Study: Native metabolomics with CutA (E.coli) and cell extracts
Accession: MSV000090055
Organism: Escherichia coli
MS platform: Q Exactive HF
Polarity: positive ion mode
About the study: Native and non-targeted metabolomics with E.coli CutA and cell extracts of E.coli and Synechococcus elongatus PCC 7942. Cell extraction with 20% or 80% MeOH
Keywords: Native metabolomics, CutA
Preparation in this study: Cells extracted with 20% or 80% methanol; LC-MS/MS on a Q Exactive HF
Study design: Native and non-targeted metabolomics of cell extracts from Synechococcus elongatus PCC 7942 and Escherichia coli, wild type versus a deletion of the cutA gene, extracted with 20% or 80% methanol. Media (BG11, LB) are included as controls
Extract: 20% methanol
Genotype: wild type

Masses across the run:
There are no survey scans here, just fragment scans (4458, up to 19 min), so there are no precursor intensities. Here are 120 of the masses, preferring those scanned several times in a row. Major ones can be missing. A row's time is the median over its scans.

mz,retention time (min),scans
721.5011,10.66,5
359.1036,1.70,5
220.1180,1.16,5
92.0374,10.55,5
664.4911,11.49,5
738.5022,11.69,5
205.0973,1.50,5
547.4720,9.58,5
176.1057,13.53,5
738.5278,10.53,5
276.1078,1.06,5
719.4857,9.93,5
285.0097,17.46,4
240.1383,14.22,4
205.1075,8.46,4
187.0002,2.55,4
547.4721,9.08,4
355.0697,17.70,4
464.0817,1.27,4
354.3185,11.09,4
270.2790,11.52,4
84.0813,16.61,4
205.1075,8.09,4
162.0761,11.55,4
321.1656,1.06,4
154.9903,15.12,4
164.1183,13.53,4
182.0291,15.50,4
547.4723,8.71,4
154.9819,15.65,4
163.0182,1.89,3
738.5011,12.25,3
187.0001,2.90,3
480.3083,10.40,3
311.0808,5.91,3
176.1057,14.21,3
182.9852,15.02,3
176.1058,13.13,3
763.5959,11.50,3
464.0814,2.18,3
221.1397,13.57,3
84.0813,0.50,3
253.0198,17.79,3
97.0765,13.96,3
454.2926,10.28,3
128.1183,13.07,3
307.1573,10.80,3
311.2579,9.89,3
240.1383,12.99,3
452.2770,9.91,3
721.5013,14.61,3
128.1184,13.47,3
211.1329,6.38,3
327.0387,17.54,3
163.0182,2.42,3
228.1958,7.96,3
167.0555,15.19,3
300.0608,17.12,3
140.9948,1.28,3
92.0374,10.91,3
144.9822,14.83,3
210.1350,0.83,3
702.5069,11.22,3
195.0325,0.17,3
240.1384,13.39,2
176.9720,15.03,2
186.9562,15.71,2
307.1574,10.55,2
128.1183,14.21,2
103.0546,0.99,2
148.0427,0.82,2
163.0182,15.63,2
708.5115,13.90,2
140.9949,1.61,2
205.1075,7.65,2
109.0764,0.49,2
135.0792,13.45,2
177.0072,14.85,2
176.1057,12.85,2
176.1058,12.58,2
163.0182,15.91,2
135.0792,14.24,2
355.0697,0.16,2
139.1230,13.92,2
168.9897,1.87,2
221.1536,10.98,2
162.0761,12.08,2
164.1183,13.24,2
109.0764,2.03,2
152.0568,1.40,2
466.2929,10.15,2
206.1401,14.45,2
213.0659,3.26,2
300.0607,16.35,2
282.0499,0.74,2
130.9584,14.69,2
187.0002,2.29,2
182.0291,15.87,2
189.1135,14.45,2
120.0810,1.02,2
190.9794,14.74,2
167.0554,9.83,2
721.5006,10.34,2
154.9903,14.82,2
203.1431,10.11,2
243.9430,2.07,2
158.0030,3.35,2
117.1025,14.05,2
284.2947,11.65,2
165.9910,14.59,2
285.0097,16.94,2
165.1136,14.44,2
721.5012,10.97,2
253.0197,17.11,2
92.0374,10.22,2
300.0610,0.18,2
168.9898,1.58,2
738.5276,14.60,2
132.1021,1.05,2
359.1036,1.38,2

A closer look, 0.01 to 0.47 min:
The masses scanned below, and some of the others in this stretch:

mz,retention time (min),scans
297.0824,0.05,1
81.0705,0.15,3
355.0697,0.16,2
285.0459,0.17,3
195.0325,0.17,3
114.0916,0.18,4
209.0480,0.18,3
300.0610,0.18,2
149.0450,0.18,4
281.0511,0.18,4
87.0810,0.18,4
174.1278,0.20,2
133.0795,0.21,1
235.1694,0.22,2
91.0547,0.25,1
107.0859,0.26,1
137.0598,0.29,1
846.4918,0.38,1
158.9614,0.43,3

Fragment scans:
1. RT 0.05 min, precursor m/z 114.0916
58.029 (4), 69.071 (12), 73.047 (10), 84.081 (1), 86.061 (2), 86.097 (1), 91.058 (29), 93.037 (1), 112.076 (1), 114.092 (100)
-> Ion C6H12NO+, likely [M+H]+ of C6H11NO; structure open.

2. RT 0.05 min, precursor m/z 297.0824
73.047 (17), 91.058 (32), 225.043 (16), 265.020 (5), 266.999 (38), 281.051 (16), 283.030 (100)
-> Likely iron adduct ion: FeC10H25O4S+.

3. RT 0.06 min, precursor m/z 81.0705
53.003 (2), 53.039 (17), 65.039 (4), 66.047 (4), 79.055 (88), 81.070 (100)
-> Losses from the precursor: C2H4 to 53.039. Small ions: 79.055 C6H7+, 53.039 C4H5+.

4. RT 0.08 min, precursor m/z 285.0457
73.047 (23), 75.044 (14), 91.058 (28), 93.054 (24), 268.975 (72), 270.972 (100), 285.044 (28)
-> Reads as inorganic or metal-containing ion.

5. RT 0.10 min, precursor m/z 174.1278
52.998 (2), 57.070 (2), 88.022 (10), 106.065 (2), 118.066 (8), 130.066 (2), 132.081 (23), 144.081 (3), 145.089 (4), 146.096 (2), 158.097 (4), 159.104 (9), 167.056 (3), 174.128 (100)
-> Likely 2,2,4-Trimethyl-1,2-dihydroquinoline, CC1=CC(C)(C)Nc2ccccc21 or a close isomer (C12H15N, [M+H]+). Likely class: Quinolines and derivatives.
Peak assignments:
  57.070 C4H9+ (loss of C8H7N)
  106.065 C7H8N+ (loss of C5H8)
  118.066 C8H8N+ (loss of C4H8)
  130.066 C9H8N+ (loss of C3H8)
  132.081 C9H10N+ (loss of C3H6)
  144.081 C10H10N+ (loss of C2H6)
  145.089 C10H11N+•
  146.096 C10H12N+ (loss of C2H4)
  158.097 C11H12N+ (loss of CH4)
  159.104 C11H13N+•
  174.128 C12H16N+ precursor
Candidates for C12H15N [M+H]+, with the chance of each:
  2,2,4-Trimethyl-1,2-dihydroquinoline, CC1=CC(C)(C)Nc2ccccc21 45%
  other 55%

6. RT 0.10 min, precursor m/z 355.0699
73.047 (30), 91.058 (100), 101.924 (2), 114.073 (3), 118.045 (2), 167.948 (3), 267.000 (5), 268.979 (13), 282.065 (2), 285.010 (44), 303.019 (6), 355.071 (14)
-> Reads as siloxane background ion.

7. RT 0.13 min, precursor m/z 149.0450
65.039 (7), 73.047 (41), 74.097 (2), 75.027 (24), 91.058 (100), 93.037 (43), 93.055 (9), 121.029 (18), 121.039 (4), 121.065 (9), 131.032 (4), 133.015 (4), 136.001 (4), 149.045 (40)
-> Small ions: 93.055 C3H9O3+.

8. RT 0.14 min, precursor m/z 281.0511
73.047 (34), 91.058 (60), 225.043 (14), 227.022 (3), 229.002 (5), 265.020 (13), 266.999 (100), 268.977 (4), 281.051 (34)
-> Reads as siloxane background ion.

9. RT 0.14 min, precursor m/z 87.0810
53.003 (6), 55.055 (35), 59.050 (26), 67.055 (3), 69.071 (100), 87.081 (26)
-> Ion C5H11O+, likely [M+H]+ of C5H10O; structure open.
Peak assignments:
  55.055 C4H7+ (loss of CH4O)
  59.050 C3H7O+ (loss of C2H4)
  69.071 C5H9+ (loss of H2O)
  87.081 C5H11O+ precursor
Candidates for C5H10O [M+H]+, with the chance of each:
  Pentanal, CCCCC=O 28%
  Cyclopentanol, OC1CCCC1 6%
  1-Penten-3-ol, C=CC(O)CC 5%
  Tetrahydropyran, C1CCOCC1 5%
  other 56%

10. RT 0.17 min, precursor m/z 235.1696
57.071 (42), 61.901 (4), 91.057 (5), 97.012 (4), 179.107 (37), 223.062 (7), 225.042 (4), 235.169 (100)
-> [M+H]+ of C15H22O2; a weak lead is 3,5-Ditert-butyl-4-hydroxybenzaldehyde, CC(C)(C)c1cc(C=O)cc(C(C)(C)C)c1O or something close to it.
Peak assignments:
  57.071 C4H9+ (loss of C11H14O2)
  179.107 C11H15O2+ (loss of C4H8)
  235.169 C15H23O2+ precursor
Candidates for C15H22O2 [M+H]+, with the chance of each:
  3,5-Ditert-butyl-4-hydroxybenzaldehyde, CC(C)(C)c1cc(C=O)cc(C(C)(C)C)c1O 43%
  3,5-Di-tert-butylsalicylaldehyde, CC(C)(C)c1cc(C=O)c(O)c(C(C)(C)C)c1 6%
  other 51%

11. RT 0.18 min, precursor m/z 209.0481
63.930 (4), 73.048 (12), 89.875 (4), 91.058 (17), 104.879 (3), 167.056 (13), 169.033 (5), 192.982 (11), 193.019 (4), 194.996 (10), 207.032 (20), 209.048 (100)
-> Reads as siloxane background ion.

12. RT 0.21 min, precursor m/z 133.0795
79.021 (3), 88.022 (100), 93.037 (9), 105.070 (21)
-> [M+H]+ of C5H12N2S; best candidate, uncertain: Tetramethylthiourea, CN(C)C(=S)N(C)C. Likely class: Thioureas.
Peak assignments:
  88.022 C3H6NS+ (loss of C2H7N)
Candidates for C5H12N2S [M+H]+, with the chance of each:
  Tetramethylthiourea, CN(C)C(=S)N(C)C 62%
  N,N'-Diethylthiourea, CCNC(=S)NCC 4%
  other 34%

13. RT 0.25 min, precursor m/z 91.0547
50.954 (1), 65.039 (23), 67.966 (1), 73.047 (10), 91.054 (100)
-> Reads as siloxane background ion. This scan alone may not settle the call.

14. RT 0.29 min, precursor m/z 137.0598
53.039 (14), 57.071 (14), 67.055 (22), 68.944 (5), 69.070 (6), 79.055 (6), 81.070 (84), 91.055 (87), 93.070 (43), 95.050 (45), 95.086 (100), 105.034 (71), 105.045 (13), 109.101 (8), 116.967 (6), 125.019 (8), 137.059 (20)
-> Ion C8H9O2+, likely [M+H]+ of C8H8O2; structure open. Likely class: Benzene and substituted derivatives.
Peak assignments:
  53.039 C4H5+ (loss of C4H4O2)
  67.055 C5H7+ (loss of C3H2O2)
  79.055 C6H7+ (loss of C2H2O2)
  81.070 C6H9+ (loss of C2O2)
  91.055 C7H7+ (loss of CH2O2)
  93.070 C7H9+ (loss of CO2)
  95.050 C6H7O+ (loss of C2H2O)
  105.034 C7H5O+ (loss of CH4O)
  137.059 C8H9O2+ precursor
Candidates for C8H8O2 [M+H]+, with the chance of each:
  Methyl benzoate, COC(=O)c1ccccc1 38%
  other 62%

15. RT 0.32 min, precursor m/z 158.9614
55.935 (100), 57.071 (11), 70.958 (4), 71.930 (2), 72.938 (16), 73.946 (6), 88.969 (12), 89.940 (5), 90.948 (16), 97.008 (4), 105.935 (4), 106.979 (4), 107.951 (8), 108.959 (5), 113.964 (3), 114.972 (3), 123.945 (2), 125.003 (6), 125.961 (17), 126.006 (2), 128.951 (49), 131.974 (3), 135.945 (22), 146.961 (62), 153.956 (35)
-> Reads as salt cluster ion.

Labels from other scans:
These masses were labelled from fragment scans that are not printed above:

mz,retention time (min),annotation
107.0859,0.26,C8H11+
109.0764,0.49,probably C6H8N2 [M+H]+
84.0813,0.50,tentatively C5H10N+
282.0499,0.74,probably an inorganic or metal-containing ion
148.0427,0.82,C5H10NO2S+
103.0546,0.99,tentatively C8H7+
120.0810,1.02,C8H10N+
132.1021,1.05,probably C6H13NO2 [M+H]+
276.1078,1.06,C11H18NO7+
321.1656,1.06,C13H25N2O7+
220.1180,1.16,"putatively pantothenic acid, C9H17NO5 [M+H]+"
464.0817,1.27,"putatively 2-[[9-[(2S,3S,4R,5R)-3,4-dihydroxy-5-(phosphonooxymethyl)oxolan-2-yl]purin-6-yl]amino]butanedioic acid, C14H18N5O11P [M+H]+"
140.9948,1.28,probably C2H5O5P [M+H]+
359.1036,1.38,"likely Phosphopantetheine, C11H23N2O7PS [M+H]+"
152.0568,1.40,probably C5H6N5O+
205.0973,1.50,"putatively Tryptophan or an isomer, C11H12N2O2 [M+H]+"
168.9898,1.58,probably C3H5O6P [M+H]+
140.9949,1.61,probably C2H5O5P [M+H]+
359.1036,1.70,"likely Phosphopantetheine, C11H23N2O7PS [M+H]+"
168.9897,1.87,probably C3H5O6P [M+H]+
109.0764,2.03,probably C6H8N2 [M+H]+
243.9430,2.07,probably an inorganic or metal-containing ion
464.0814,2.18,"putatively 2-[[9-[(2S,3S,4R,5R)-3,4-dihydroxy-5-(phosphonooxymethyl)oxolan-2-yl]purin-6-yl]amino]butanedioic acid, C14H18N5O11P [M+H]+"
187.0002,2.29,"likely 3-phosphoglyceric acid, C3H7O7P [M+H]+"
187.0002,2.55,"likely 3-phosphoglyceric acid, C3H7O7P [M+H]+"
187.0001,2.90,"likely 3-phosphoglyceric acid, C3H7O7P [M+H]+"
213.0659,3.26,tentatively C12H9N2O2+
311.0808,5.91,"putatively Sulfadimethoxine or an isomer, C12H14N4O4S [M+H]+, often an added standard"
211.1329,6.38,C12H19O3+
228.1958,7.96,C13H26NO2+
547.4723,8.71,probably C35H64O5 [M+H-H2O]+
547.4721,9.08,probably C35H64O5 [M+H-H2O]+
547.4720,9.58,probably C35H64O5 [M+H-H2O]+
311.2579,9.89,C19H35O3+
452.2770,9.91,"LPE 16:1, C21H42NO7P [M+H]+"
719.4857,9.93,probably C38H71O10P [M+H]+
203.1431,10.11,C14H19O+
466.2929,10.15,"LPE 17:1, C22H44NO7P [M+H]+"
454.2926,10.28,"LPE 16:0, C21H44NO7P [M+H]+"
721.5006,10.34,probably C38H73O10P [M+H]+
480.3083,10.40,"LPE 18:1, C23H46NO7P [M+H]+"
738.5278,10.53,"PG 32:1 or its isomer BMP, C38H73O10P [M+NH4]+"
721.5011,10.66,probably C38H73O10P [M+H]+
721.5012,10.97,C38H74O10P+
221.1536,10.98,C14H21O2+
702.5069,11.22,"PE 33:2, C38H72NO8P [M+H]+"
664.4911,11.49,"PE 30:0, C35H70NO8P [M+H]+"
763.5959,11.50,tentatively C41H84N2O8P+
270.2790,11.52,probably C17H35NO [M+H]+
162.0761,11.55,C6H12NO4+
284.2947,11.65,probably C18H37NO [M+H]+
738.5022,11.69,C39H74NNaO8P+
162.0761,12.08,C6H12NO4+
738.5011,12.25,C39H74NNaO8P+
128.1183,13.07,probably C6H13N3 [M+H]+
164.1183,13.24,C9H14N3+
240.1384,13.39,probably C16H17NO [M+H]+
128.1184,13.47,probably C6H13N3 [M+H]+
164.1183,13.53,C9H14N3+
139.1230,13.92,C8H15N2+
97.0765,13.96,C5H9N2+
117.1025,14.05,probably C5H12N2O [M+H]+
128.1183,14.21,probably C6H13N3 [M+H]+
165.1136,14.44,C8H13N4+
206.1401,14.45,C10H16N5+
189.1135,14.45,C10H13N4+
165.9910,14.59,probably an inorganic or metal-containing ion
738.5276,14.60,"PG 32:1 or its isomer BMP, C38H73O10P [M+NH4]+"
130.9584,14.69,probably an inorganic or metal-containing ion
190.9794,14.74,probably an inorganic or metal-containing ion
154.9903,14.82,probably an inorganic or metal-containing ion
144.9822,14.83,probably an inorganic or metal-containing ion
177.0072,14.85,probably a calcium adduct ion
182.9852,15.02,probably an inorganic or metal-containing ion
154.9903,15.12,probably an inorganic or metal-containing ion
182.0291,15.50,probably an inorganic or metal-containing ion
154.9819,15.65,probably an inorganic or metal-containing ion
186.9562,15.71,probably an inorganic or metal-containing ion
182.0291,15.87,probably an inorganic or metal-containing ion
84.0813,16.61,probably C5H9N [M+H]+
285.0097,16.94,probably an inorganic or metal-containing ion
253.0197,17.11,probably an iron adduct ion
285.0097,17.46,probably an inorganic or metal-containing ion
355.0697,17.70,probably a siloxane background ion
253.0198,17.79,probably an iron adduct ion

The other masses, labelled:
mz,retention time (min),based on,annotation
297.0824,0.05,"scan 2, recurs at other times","probably an iron adduct ion (perhaps background, or a peak's tail)"
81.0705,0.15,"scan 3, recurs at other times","unlabelled (perhaps background, or a peak's tail)"
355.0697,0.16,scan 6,probably a siloxane background ion
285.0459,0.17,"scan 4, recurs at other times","probably an inorganic or metal-containing ion (perhaps background, or a peak's tail)"
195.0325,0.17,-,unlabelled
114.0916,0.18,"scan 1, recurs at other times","probably C6H11NO [M+H]+ (perhaps background, or a peak's tail)"
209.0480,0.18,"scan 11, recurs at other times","probably a siloxane background ion (perhaps background, or a peak's tail)"
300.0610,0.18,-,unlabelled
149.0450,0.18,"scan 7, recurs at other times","unlabelled (perhaps background, or a peak's tail)"
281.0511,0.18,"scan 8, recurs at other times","probably a siloxane background ion (perhaps background, or a peak's tail)"
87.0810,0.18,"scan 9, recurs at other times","probably C5H10O [M+H]+ (perhaps background, or a peak's tail)"
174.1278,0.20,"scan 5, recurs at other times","likely 2,2,4-Trimethyl-1,2-dihydroquinoline or an isomer, C12H15N [M+H]+, usually a lab contaminant (perhaps background, or a peak's tail)"
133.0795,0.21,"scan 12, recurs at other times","tentatively Tetramethylthiourea, C5H12N2S [M+H]+, usually a lab contaminant (perhaps background, or a peak's tail)"
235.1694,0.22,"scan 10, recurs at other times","tentatively 3,5-Ditert-butyl-4-hydroxybenzaldehyde or an isomer, C15H22O2 [M+H]+, usually a lab contaminant (perhaps background, or a peak's tail)"
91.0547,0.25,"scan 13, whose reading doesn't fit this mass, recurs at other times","unlabelled (perhaps background, or a peak's tail)"
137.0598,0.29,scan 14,probably C8H8O2 [M+H]+
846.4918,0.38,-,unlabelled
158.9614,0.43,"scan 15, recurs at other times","probably a salt cluster ion (perhaps background, or a peak's tail)"
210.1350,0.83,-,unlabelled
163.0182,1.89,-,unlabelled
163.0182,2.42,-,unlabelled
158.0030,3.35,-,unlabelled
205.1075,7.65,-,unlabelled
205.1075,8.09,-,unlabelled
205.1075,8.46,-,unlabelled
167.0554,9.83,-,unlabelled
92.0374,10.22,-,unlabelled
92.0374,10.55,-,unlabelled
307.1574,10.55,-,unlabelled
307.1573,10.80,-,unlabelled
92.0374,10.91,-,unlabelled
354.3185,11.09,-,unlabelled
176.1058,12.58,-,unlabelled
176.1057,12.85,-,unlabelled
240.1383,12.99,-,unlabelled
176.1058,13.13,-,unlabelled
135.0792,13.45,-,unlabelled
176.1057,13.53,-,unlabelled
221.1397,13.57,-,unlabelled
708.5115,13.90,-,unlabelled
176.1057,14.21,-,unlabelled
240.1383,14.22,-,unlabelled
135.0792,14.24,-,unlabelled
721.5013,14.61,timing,probably [M+H]+ of the molecule that gives 738.5276 (PG 32:1 or its isomer BMP)
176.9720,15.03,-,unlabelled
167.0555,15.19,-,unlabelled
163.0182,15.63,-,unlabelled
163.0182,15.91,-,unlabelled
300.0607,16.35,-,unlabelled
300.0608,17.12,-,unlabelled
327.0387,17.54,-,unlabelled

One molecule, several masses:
- At 14.60 min, 2 masses probably come from one molecule, PG 32:1 or its isomer BMP (C38H73O10P): 738.5276 [M+NH4]+ and 721.5013 [M+H]+.